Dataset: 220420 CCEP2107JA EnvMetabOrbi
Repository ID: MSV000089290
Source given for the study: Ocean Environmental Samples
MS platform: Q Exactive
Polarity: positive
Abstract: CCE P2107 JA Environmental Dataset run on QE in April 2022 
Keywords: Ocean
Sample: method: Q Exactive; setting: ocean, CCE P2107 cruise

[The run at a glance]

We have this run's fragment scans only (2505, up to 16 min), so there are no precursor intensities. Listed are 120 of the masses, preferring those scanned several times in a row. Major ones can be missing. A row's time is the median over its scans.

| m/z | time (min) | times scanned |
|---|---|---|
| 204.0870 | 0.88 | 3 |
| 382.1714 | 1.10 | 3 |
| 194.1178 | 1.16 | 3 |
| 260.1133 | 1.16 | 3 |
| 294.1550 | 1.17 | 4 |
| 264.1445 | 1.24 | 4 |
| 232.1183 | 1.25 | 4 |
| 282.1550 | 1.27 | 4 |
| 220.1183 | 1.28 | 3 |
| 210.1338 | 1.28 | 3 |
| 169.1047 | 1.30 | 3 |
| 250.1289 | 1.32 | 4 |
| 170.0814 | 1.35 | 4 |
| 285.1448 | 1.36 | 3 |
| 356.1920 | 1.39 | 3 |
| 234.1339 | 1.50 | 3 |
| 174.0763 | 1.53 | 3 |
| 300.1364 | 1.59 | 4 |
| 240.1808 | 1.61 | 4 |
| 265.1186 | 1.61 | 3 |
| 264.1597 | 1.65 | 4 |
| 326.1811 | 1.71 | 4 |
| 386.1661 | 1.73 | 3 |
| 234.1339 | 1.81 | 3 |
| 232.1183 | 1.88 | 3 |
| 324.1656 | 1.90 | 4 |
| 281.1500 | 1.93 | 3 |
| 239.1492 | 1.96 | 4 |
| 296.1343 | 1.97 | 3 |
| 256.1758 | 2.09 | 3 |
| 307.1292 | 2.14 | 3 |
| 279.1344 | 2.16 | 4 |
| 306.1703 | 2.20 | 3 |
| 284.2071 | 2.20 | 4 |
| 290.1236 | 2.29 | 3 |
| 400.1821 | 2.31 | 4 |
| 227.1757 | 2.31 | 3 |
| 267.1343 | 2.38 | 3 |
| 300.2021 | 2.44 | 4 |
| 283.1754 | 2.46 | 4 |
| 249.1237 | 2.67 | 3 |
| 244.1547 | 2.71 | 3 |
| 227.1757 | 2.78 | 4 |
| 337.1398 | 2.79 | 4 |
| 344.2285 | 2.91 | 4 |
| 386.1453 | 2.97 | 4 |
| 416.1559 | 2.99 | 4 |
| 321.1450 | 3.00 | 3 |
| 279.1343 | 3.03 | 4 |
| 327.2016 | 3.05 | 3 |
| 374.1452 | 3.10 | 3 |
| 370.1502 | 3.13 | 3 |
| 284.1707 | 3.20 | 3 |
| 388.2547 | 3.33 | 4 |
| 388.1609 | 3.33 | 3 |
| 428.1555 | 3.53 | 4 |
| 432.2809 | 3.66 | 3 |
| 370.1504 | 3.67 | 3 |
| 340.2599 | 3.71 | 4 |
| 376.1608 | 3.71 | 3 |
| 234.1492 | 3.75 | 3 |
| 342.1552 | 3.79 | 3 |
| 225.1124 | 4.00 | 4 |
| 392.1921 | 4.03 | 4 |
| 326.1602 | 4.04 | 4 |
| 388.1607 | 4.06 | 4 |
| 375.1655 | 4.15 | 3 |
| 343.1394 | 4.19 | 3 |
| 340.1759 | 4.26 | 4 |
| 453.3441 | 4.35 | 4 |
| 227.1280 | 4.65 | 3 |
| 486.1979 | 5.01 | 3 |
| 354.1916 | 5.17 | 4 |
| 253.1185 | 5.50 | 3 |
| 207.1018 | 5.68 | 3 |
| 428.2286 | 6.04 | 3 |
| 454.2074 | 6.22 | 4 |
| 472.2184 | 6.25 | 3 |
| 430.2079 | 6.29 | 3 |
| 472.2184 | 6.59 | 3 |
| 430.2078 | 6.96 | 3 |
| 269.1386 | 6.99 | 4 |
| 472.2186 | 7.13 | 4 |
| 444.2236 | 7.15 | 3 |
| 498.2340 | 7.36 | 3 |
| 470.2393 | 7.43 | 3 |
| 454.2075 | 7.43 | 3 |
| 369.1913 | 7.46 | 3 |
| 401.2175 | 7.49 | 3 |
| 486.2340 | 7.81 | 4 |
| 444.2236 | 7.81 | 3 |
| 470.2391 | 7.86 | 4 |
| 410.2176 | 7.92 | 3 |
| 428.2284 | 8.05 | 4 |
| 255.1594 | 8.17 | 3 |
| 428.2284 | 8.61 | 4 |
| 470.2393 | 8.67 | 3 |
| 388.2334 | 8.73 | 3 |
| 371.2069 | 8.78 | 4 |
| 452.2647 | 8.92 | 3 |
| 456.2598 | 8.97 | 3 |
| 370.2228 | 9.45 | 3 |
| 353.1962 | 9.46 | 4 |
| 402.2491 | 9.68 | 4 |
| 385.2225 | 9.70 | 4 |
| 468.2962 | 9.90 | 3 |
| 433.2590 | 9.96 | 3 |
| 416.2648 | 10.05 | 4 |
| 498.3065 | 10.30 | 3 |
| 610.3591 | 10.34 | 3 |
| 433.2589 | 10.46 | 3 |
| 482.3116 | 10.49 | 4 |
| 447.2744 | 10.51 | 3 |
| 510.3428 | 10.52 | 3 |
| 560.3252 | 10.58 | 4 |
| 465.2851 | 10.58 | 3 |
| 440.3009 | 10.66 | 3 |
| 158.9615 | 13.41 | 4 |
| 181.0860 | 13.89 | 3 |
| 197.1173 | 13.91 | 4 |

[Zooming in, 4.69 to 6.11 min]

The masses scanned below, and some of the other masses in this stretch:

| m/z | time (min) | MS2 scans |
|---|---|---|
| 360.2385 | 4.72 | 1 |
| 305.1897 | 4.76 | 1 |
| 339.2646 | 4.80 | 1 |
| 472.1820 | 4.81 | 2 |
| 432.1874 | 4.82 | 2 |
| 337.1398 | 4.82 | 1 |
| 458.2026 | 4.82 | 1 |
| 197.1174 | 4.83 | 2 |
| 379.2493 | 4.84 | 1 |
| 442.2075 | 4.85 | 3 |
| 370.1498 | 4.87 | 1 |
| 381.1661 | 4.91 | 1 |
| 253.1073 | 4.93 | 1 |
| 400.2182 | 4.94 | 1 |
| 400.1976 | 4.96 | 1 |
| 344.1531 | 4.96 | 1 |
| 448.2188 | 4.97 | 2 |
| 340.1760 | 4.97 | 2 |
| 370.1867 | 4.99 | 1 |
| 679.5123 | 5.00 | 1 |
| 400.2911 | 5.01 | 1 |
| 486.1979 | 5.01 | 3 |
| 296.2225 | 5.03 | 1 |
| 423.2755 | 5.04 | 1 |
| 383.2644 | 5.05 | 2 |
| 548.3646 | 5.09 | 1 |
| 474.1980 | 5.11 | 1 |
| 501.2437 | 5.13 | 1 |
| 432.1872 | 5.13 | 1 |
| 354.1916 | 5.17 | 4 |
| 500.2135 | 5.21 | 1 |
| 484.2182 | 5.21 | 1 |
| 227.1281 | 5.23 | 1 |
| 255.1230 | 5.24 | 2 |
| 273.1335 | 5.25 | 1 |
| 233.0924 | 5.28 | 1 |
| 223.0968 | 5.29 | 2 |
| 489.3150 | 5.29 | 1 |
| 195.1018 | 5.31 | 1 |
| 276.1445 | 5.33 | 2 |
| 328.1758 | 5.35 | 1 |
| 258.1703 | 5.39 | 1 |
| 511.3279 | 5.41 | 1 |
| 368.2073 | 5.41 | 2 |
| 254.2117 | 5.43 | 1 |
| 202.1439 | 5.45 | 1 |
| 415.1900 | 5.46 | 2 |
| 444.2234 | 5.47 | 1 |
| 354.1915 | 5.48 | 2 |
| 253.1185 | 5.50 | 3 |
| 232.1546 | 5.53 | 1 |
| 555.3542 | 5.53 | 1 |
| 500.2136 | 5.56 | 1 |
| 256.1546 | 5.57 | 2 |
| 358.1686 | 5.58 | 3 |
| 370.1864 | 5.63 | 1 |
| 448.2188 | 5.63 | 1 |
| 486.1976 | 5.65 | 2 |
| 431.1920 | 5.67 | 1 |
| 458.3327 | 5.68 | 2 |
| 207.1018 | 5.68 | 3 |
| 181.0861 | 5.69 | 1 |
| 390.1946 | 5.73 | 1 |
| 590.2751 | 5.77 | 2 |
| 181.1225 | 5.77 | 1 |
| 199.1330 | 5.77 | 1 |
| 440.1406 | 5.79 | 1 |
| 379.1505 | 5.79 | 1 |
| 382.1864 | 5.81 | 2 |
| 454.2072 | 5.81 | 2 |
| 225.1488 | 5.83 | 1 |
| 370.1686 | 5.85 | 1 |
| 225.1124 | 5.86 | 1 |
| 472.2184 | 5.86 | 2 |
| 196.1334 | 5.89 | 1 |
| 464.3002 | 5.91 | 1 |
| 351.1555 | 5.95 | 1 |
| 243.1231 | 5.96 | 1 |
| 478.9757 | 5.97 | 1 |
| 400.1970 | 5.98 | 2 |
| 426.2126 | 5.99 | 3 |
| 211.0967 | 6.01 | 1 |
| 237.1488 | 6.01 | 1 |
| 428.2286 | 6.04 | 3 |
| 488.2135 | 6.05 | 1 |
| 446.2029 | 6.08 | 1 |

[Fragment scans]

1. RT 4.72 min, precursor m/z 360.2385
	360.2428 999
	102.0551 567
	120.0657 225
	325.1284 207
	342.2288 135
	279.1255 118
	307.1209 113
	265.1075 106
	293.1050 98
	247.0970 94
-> Precursor loses H2O to 342.2288. Fragments with one fitting formula: 120.0657 C4H10NO3+, 102.0551 C4H8NO2+. No confident formula. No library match.

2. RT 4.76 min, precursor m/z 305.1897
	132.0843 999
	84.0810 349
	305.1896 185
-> Fragments with one fitting formula: 84.0810 C5H10N+. Commonly read as 84.0810 (lysine or pipecolate immonium), though other structures fit. Formula candidates: C14H29N2O3S+, score 0.41. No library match.

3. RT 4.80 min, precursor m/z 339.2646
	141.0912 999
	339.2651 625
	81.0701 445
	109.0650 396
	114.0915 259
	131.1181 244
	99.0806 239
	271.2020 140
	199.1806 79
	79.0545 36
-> Best ion formula, uncertain: C19H35N2O3+.
Peak formulas, by exact mass: 339.2651 = C19H35N2O3+ precursor; 271.2020 = C14H27N2O3+ (C5H8 lost); 199.1806 = C11H23N2O+ (C8H12O2 lost); 141.0912 = C8H13O2+ (C11H22N2O lost); 131.1181 = C6H15N2O+; 114.0915 = C6H12NO+; 109.0650 = C7H9O+; 99.0806 = C6H11O+; 81.0701 = C6H9+

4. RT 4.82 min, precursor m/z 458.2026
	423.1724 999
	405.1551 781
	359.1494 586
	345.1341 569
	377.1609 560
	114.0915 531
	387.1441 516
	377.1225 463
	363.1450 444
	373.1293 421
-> The ion is C21H32NO10+.
Peak formulas, by exact mass: 405.1551 = C21H25O8+ (2 H2O + NH3 lost); 387.1441 = C21H23O7+; 377.1609 = C20H25O7+; 373.1293 = C20H21O7+; 363.1450 = C19H23O7+; 359.1494 = C20H23O6+; 345.1341 = C19H21O6+

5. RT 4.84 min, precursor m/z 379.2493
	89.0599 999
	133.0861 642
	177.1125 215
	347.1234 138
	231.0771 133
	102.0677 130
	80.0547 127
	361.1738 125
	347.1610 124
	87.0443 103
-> Best ion formula, uncertain: C22H35O5+.
Peak formulas, by exact mass: 87.0443 = C4H7O2+

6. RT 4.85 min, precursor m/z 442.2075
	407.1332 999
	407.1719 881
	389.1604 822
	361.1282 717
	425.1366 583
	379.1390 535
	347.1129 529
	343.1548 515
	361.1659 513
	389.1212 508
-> Likely formula C21H28O9 ([M+NH4]+, ion C21H32NO9+).
Peak formulas, by exact mass: 407.1719 = C21H27O8+ (H2O + NH3 lost); 389.1604 = C21H25O7+ (2 H2O + NH3 lost); 379.1390 = C19H23O8+; 361.1659 = C20H25O6+; 361.1282 = C19H21O7+; 347.1129 = C18H19O7+; 343.1548 = C20H23O5+

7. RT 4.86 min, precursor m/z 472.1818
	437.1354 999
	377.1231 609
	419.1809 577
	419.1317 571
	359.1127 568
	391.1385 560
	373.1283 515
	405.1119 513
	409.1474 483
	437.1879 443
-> Likely formula C21H26O11 ([M+NH4]+, ion C21H30NO11+).
Peak formulas, by exact mass: 391.1385 = C20H23O8+; 377.1231 = C19H21O8+; 373.1283 = C20H21O7+; 359.1127 = C19H19O7+

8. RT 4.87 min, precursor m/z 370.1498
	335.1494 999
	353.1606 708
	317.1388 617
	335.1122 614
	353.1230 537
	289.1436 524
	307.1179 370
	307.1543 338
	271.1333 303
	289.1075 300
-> Best ion formula, uncertain: C17H24NO8+.
Peak formulas, by exact mass: 353.1230 = C17H21O8+ (NH3 lost); 335.1122 = C17H19O7+ (H2O + NH3 lost); 307.1179 = C16H19O6+ (CH5NO2 lost); 289.1075 = C16H17O5+

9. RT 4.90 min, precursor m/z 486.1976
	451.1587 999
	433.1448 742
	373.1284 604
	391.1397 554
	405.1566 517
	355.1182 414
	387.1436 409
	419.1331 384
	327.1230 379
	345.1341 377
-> The ion is C22H32NO11+.
Peak formulas, by exact mass: 419.1331 = C21H23O9+; 391.1397 = C20H23O8+; 387.1436 = C21H23O7+; 373.1284 = C20H21O7+; 355.1182 = C20H19O6+; 345.1341 = C19H21O6+; 327.1230 = C19H19O5+

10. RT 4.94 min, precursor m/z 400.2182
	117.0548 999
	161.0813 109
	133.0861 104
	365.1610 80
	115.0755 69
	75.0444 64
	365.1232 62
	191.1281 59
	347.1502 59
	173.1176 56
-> [M+NH4]+ of C16H30O10; a weak lead is COC(=O)COCCOCCOCCOCCOCCOCC(=O)OC or something close to it. Likely class: Carboxylic acids and derivatives.
Peak formulas, by exact mass: 191.1281 = C9H19O4+; 173.1176 = C9H17O3+; 161.0813 = C7H13O4+; 133.0861 = C6H13O3+; 117.0548 = C5H9O3+; 115.0755 = C6H11O2+; 75.0444 = C3H7O2+
Ranked candidates for C16H30O10 [M+NH4]+: COC(=O)COCCOCCOCCOCCOCCOCC(=O)OC, p=7%; O=C(O)CCOCCOCCOCCOCCOCCOCCC(=O)O, p=7%; not listed, p=86%

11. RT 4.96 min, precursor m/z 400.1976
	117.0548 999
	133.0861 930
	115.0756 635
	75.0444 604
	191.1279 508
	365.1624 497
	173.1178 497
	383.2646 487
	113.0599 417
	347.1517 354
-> Likely formula C19H26O8 ([M+NH4]+, ion C19H30NO8+).

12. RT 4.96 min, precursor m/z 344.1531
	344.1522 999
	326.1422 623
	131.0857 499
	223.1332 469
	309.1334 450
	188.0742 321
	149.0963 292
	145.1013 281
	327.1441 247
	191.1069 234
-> Probably not a sample metabolite as such: calcium adduct ion, CaC10H30N3O5S+.

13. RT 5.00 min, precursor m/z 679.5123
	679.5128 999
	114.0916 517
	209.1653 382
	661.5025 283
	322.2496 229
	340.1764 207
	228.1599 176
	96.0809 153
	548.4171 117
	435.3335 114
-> Best ion formula, uncertain: C36H67N6O6+. A better scan would help confirm this.
Peak formulas, by exact mass: 679.5128 = C36H67N6O6+ precursor; 661.5025 = C36H65N6O5+ (H2O lost); 548.4171 = C30H54N5O4+ (C6H13NO2 lost); 435.3335 = C24H43N4O3+; 322.2496 = C18H32N3O2+; 228.1599 = C12H22NO3+; 209.1653 = C12H21N2O+; 114.0916 = C6H12NO+; 96.0809 = C6H10N+

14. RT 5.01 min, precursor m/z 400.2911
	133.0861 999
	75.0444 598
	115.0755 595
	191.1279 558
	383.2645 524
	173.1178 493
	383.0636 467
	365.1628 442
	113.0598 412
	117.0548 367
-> [M+NH4]+ of C18H38O8; a weak lead is CC(O)COC(C)COCC(COCC(C)OC(C)CO)OCC(C)O or something close to it.

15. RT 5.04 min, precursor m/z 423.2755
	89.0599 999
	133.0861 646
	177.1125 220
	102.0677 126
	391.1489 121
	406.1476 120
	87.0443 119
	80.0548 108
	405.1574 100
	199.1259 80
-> Fragments with one fitting formula: 133.0861 C6H13O3+, 89.0599 C4H9O2+, 87.0443 C4H7O2+. Commonly read as 133.0861 (polyethylene glycol unit), 89.0599 (polyethylene glycol unit), though other structures fit. Formula candidates: C24H39O6+, score 0.17. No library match.

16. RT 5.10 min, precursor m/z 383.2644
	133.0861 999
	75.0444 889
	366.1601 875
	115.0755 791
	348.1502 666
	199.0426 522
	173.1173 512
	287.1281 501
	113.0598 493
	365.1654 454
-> Appears at about the same time as scan 14, and the two masses fit one molecule, C18H38O8, as [M+NH4]+ there and [M+H]+ here. So this ion is probably C18H39O8+.

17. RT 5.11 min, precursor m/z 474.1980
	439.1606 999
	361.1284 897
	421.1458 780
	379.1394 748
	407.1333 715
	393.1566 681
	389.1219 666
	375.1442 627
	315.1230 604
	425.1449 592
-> Likely formula C21H28O11 ([M+NH4]+, ion C21H32NO11+).
Peak formulas, by exact mass: 439.1606 = C21H27O10+ (H2O + NH3 lost); 425.1449 = C20H25O10+; 407.1333 = C20H23O9+; 379.1394 = C19H23O8+; 375.1442 = C20H23O7+; 361.1284 = C19H21O7+; 315.1230 = C18H19O5+

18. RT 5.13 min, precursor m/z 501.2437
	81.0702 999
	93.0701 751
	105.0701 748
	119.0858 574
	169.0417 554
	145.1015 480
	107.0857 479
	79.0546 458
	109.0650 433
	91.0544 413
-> Fragments with one fitting formula: 145.1015 C11H13+, 119.0858 C9H11+, 109.0650 C7H9O+, 107.0857 C8H11+, 105.0701 C8H9+, 93.0701 C7H9+, 91.0544 C7H7+, 81.0702 C6H9+, 79.0546 C6H7+. Commonly read as 91.0544 (benzyl or tropylium), though other structures fit. Formula candidates: C25H42O6PS+, score 0.11. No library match.

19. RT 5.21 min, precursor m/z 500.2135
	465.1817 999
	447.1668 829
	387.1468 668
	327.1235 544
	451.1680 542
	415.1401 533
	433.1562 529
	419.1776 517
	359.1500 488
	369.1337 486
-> Best ion formula, uncertain: C23H34NO11+.

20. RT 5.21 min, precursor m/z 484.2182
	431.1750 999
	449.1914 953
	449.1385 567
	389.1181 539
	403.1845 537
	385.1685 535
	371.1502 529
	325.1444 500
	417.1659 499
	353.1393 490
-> The ion is C23H34NO10+. Much of the strong signal is not assigned to this ion.

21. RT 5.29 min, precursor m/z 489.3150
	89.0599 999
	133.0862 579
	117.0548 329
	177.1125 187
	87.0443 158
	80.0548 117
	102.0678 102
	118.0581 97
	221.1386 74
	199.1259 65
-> Fragments with one fitting formula: 133.0862 C6H13O3+, 117.0548 C5H9O3+, 89.0599 C4H9O2+, 87.0443 C4H7O2+. Commonly read as 133.0862 (polyethylene glycol unit), 89.0599 (polyethylene glycol unit), though other structures fit. No confident formula. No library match.

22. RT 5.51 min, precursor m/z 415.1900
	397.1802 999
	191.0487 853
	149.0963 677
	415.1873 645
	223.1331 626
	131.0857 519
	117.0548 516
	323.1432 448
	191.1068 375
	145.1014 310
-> Precursor loses H2O to 397.1802. Formula candidates: C19H31N2O6S+, score 0.84. Top candidate: [M+H]+ of C19H30N2O6S. Under C19H31N2O6S+: fragment formulas: 397.1802 C19H29N2O5S+, 323.1432 C16H23N2O3S+, 223.1331 C13H19O3+, 191.1068 C12H15O2+, 149.0963 C10H13O+, 145.1014 C11H13+, 131.0857 C10H11+, 117.0548 C5H9O3+. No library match.

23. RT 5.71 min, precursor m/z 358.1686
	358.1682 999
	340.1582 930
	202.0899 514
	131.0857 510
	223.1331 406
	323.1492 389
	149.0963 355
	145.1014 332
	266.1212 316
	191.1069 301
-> Precursor loses H2O to 340.1582. Formula candidates: C17H28NO5S+, score 0.88. Under C17H28NO5S+: peaks explained: 340.1582 C17H26NO4S+, 266.1212 C14H20NO2S+, 223.1331 C13H19O3+, 202.0899 C9H16NO2S+, 191.1069 C12H15O2+, 149.0963 C10H13O+, 145.1014 C11H13+, 131.0857 C10H11+. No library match.

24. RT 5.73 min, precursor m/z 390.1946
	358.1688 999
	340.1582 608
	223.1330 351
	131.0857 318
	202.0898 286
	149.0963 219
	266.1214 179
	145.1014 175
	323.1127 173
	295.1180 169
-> Precursor loses CH4O to 358.1688. Fragments with one fitting formula: 149.0963 C10H13O+, 145.1014 C11H13+, 131.0857 C10H11+. Formula candidates: C18H32NO6S+, score 0.21. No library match.

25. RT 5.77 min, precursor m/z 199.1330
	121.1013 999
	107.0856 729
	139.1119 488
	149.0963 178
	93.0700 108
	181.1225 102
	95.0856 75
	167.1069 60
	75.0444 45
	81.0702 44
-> Likely formula C11H18O3 ([M+H]+, ion C11H19O3+).
Peak formulas, by exact mass: 181.1225 = C11H17O2+ (H2O lost); 167.1069 = C10H15O2+ (CH4O lost); 149.0963 = C10H13O+; 139.1119 = C9H15O+ (C2H4O2 lost); 121.1013 = C9H13+ (C2H6O3 lost); 107.0856 = C8H11+ (C3H8O3 lost); 95.0856 = C7H11+ (C4H8O3 lost); 93.0700 = C7H9+ (C4H10O3 lost); 81.0702 = C6H9+ (C5H10O3 lost); 75.0444 = C3H7O2+ (C8H12O lost)

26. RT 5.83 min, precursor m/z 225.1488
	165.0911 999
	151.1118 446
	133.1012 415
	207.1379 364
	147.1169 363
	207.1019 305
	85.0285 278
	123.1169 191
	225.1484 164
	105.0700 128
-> Likely formula C13H20O3 ([M+H]+, ion C13H21O3+).
Peak formulas, by exact mass: 225.1484 = C13H21O3+ precursor; 207.1379 = C13H19O2+ (H2O lost); 165.0911 = C10H13O2+ (C3H8O lost); 151.1118 = C10H15O+ (C3H6O2 lost); 147.1169 = C11H15+ (C2H6O3 lost); 133.1012 = C10H13+ (C3H8O3 lost); 123.1169 = C9H15+ (C4H6O3 lost); 105.0700 = C8H9+ (C5H12O3 lost); 85.0285 = C4H5O2+ (C9H16O lost)
Ranked candidates for C13H20O3 [M+H]+: Methyl jasmonate, CCC=CCC1C(=O)CCC1CC(=O)OC, p=21%; not listed, p=79%

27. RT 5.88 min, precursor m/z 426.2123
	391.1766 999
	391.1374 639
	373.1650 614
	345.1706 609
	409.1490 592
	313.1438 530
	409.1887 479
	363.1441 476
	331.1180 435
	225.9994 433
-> The ion is C21H32NO8+.
Peak formulas, by exact mass: 391.1766 = C21H27O7+ (H2O + NH3 lost); 373.1650 = C21H25O6+ (2 H2O + NH3 lost); 363.1441 = C19H23O7+; 345.1706 = C20H25O5+; 331.1180 = C18H19O6+; 313.1438 = C19H21O4+

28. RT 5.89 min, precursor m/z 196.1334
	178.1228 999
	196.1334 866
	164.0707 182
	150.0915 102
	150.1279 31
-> Level 3: related to the [M+H]+ ion of Dimetofrine, CNCC(O)c1cc(OC)c(O)c(OC)c1, with -O2 (-31.9898 Da). 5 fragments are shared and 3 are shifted. Ion C11H18NO2+, neutral C11H17NO2. Probably two oxygens fewer; the site is not known. The link is tentative.
Peak formulas, by exact mass: 196.1334 = C11H18NO2+ precursor; 178.1228 = C11H16NO+ (H2O lost); 150.0915 = C9H12NO+ (C2H6O lost)

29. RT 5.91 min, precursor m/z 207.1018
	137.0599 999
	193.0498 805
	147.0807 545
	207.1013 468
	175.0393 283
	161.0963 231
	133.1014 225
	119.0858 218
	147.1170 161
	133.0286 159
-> The ion is C12H15O3+.
Peak formulas, by exact mass: 207.1013 = C12H15O3+ precursor; 161.0963 = C11H13O+ (CH2O2 lost); 147.0807 = C10H11O+ (C2H4O2 lost); 137.0599 = C8H9O2+ (C4H6O lost); 133.1014 = C10H13+ (C2H2O3 lost); 133.0286 = C8H5O2+ (C4H10O lost); 119.0858 = C9H11+ (C3H4O3 lost)

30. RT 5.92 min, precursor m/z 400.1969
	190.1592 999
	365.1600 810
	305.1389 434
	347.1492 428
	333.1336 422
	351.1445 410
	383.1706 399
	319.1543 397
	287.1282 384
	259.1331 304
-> The ion is C19H30NO8+.
Peak formulas, by exact mass: 383.1706 = C19H27O8+ (NH3 lost); 365.1600 = C19H25O7+ (H2O + NH3 lost); 351.1445 = C18H23O7+; 347.1492 = C19H23O6+ (2 H2O + NH3 lost); 333.1336 = C18H21O6+; 319.1543 = C18H23O5+; 305.1389 = C17H21O5+; 287.1282 = C17H19O4+; 259.1331 = C16H19O3+; 190.1592 = C13H20N+

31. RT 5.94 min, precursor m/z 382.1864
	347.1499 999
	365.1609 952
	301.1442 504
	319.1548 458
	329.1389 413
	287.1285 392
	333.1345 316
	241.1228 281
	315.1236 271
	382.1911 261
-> Likely formula C19H24O7 ([M+NH4]+, ion C19H28NO7+).
Peak formulas, by exact mass: 382.1911 = C19H28NO7+ precursor; 365.1609 = C19H25O7+ (NH3 lost); 347.1499 = C19H23O6+ (H2O + NH3 lost); 333.1345 = C18H21O6+; 329.1389 = C19H21O5+ (2 H2O + NH3 lost); 319.1548 = C18H23O5+ (CH5NO2 lost); 315.1236 = C18H19O5+; 301.1442 = C18H21O4+; 287.1285 = C17H19O4+; 241.1228 = C16H17O2+

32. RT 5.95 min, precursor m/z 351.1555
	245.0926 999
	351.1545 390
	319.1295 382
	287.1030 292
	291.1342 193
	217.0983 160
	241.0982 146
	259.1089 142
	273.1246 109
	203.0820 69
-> The ion is C17H23N2O6+.
Peak formulas, by exact mass: 351.1545 = C17H23N2O6+ precursor; 319.1295 = C16H19N2O5+ (CH4O lost); 291.1342 = C15H19N2O4+ (C2H4O2 lost); 287.1030 = C15H15N2O4+; 273.1246 = C15H17N2O3+ (C2H6O3 lost); 259.1089 = C14H15N2O3+ (C3H8O3 lost); 245.0926 = C13H13N2O3+ (C4H10O3 lost); 241.0982 = C14H13N2O2+; 217.0983 = C12H13N2O2+ (C5H10O4 lost); 203.0820 = C11H11N2O2+ (C6H12O4 lost)

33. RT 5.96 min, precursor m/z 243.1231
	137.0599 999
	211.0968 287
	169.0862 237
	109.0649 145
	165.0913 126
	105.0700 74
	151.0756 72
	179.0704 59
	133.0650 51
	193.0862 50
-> Likely formula C12H18O5 ([M+H]+, ion C12H19O5+).
Peak formulas, by exact mass: 211.0968 = C11H15O4+ (CH4O lost); 193.0862 = C11H13O3+; 179.0704 = C10H11O3+; 169.0862 = C9H13O3+ (C3H6O2 lost); 165.0913 = C10H13O2+ (C2H6O3 lost); 151.0756 = C9H11O2+ (C3H8O3 lost); 137.0599 = C8H9O2+ (C4H10O3 lost); 133.0650 = C9H9O+; 109.0649 = C7H9O+ (C5H10O4 lost); 105.0700 = C8H9+ (C4H10O5 lost)

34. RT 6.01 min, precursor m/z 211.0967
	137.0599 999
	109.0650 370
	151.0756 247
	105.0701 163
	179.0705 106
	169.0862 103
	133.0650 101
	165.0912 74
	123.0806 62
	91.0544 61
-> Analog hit: Terrein | CCCC1CC(=O)C(=O)C1=O | [M+H]+ | delta +56.0262 | +C3H4O. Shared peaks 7, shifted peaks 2. Ion C11H15O4+, neutral C11H14O4. The formula is firmer than the structure.
Peak formulas, by exact mass: 165.0912 = C10H13O2+ (CH2O2 lost); 151.0756 = C9H11O2+ (C2H4O2 lost); 137.0599 = C8H9O2+ (C3H6O2 lost); 109.0650 = C7H9O+ (C4H6O3 lost); 91.0544 = C7H7+ (C4H8O4 lost)

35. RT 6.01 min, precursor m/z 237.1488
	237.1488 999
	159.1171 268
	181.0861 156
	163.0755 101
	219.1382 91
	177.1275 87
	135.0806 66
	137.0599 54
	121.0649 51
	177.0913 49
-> Likely formula C14H20O3 ([M+H]+, ion C14H21O3+).
Peak formulas, by exact mass: 237.1488 = C14H21O3+ precursor; 219.1382 = C14H19O2+ (H2O lost); 181.0861 = C10H13O3+ (C4H8 lost); 177.1275 = C12H17O+ (C2H4O2 lost); 177.0913 = C11H13O2+ (C3H8O lost); 163.0755 = C10H11O2+ (C4H10O lost); 159.1171 = C12H15+ (C2H6O3 lost); 137.0599 = C8H9O2+ (C6H12O lost); 135.0806 = C9H11O+ (C5H10O2 lost); 121.0649 = C8H9O+ (C6H12O2 lost)

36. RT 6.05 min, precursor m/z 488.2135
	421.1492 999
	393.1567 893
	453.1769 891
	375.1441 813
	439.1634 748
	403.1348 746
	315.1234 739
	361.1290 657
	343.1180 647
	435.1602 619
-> The ion is C22H34NO11+.
Peak formulas, by exact mass: 453.1769 = C22H29O10+ (H2O + NH3 lost); 421.1492 = C21H25O9+; 375.1441 = C20H23O7+; 361.1290 = C19H21O7+; 343.1180 = C19H19O6+

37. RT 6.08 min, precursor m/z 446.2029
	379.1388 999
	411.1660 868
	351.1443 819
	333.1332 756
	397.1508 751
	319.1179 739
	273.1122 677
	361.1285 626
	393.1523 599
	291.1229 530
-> Likely formula C20H28O10 ([M+NH4]+, ion C20H32NO10+).
Peak formulas, by exact mass: 411.1660 = C20H27O9+ (H2O + NH3 lost); 397.1508 = C19H25O9+; 379.1388 = C19H23O8+; 361.1285 = C19H21O7+; 351.1443 = C18H23O7+; 333.1332 = C18H21O6+; 319.1179 = C17H19O6+

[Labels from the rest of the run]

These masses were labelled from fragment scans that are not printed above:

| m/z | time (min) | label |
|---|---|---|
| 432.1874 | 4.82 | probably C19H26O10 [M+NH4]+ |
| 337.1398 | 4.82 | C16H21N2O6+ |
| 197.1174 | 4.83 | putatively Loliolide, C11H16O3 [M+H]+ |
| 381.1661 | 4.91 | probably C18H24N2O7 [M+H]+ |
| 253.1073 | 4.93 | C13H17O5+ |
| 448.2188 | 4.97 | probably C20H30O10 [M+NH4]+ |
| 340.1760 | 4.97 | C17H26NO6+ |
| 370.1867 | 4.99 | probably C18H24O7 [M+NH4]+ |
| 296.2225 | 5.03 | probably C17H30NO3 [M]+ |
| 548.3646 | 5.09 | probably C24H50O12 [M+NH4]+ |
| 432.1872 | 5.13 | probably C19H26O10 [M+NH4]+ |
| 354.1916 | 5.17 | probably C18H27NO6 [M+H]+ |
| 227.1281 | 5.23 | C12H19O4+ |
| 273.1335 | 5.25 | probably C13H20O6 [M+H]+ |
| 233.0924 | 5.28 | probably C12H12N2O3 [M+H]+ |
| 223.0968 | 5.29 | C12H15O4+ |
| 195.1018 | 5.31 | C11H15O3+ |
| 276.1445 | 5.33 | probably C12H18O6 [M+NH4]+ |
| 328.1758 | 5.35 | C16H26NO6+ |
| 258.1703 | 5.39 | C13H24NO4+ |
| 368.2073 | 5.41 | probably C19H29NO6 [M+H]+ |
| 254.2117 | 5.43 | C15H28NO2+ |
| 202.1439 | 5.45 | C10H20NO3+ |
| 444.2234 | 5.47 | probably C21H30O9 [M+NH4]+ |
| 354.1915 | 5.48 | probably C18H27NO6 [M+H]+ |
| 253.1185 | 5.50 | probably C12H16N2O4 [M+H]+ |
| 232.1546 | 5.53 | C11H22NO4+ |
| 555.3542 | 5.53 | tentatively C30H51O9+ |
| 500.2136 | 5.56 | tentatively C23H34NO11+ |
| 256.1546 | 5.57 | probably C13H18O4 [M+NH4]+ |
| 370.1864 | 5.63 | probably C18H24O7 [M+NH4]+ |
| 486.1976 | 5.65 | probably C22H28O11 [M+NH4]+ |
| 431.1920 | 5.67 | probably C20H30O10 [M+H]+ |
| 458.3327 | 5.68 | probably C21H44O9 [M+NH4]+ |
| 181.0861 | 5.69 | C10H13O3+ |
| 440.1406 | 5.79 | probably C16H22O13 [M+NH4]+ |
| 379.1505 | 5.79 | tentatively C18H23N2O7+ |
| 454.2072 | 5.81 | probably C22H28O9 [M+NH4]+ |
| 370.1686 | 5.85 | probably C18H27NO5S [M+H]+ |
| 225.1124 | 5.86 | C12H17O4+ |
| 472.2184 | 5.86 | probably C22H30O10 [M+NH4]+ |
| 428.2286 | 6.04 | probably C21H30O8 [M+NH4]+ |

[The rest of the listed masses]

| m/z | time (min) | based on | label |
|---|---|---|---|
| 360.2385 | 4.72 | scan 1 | unlabelled |
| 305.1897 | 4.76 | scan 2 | unlabelled |
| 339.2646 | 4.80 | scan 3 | tentatively C19H35N2O3+ |
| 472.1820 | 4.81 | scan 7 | probably C21H26O11 [M+NH4]+ |
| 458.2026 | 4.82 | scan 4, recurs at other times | C21H32NO10+ (perhaps background, or a peak's tail) |
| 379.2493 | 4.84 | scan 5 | tentatively C22H35O5+ |
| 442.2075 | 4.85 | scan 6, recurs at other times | probably C21H28O9 [M+NH4]+ (perhaps background, or a peak's tail) |
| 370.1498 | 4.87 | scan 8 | tentatively C17H24NO8+ |
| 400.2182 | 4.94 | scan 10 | tentatively COC(=O)COCCOCCOCCOCCOCCOCC(=O)OC or an isomer, C16H30O10 [M+NH4]+, usually a lab contaminant |
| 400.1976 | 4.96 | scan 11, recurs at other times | probably C19H26O8 [M+NH4]+ (perhaps background, or a peak's tail) |
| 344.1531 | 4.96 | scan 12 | probably a calcium adduct ion |
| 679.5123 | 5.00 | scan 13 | tentatively C36H67N6O6+ |
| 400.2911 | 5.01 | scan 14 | tentatively CC(O)COC(C)COCC(COCC(C)OC(C)CO)OCC(C)O or an isomer, C18H38O8 [M+NH4]+, usually a lab contaminant |
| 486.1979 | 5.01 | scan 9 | C22H32NO11+ |
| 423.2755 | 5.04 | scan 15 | unlabelled |
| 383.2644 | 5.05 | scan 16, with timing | probably [M+H]+ of the molecule that gives 400.2911 (tentatively CC(O)COC(C)COCC(COCC(C)OC(C)CO)OCC(C)O or an isomer), usually a lab contaminant |
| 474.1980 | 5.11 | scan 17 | probably C21H28O11 [M+NH4]+ |
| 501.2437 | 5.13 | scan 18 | unlabelled |
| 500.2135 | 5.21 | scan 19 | tentatively C23H34NO11+ |
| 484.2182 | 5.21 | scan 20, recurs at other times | probably C23H34NO10+ (the spectrum may be mixed) (perhaps background, or a peak's tail) |
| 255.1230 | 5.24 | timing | probably [M+H-H2O]+ of the molecule that gives 273.1335 (C13H20O6) |
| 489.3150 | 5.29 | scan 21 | unlabelled |
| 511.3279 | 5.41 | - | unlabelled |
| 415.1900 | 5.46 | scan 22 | unlabelled |
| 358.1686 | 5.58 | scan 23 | unlabelled |
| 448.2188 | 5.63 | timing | probably [M+NH4]+ of the molecule that gives 431.1920 (C20H30O10) |
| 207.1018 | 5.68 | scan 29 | C12H15O3+ |
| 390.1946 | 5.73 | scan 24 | unlabelled |
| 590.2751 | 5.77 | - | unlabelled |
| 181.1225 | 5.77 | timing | probably [M+H-H2O]+ of the molecule that gives 199.1330 (C11H18O3) |
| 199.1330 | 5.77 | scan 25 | probably C11H18O3 [M+H]+ |
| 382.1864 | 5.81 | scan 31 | probably C19H24O7 [M+NH4]+ |
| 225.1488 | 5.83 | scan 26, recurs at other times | probably C13H20O3 [M+H]+ (perhaps background, or a peak's tail) |
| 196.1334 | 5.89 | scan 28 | probably C11H17NO2 [M+H]+ |
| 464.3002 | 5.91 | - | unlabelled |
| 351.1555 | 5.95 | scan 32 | C17H23N2O6+ |
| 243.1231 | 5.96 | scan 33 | probably C12H18O5 [M+H]+ |
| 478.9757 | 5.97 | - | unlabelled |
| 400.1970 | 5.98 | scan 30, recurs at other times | C19H30NO8+ (perhaps background, or a peak's tail) |
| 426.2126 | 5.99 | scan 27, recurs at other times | C21H32NO8+ (perhaps background, or a peak's tail) |
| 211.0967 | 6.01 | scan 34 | probably C11H14O4 [M+H]+ |
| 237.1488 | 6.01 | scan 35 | probably C14H20O3 [M+H]+ |
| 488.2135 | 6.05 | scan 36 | C22H34NO11+ |
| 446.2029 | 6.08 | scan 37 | probably C20H28O10 [M+NH4]+ |

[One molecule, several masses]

- At 5.01 min, 2 masses probably come from one molecule, tentatively CC(O)COC(C)COCC(COCC(C)OC(C)CO)OCC(C)O or an isomer (C18H38O8), usually a lab contaminant: 400.2911 [M+NH4]+ and 383.2644 [M+H]+.
- At 5.25 min, 2 masses probably come from one molecule, C13H20O6: 273.1335 [M+H]+ and 255.1230 [M+H-H2O]+.
- At 5.67 min, 2 masses probably come from one molecule, C20H30O10: 431.1920 [M+H]+ and 448.2188 [M+NH4]+.
- At 5.77 min, 2 masses probably come from one molecule, C11H18O3: 199.1330 [M+H]+ and 181.1225 [M+H-H2O]+.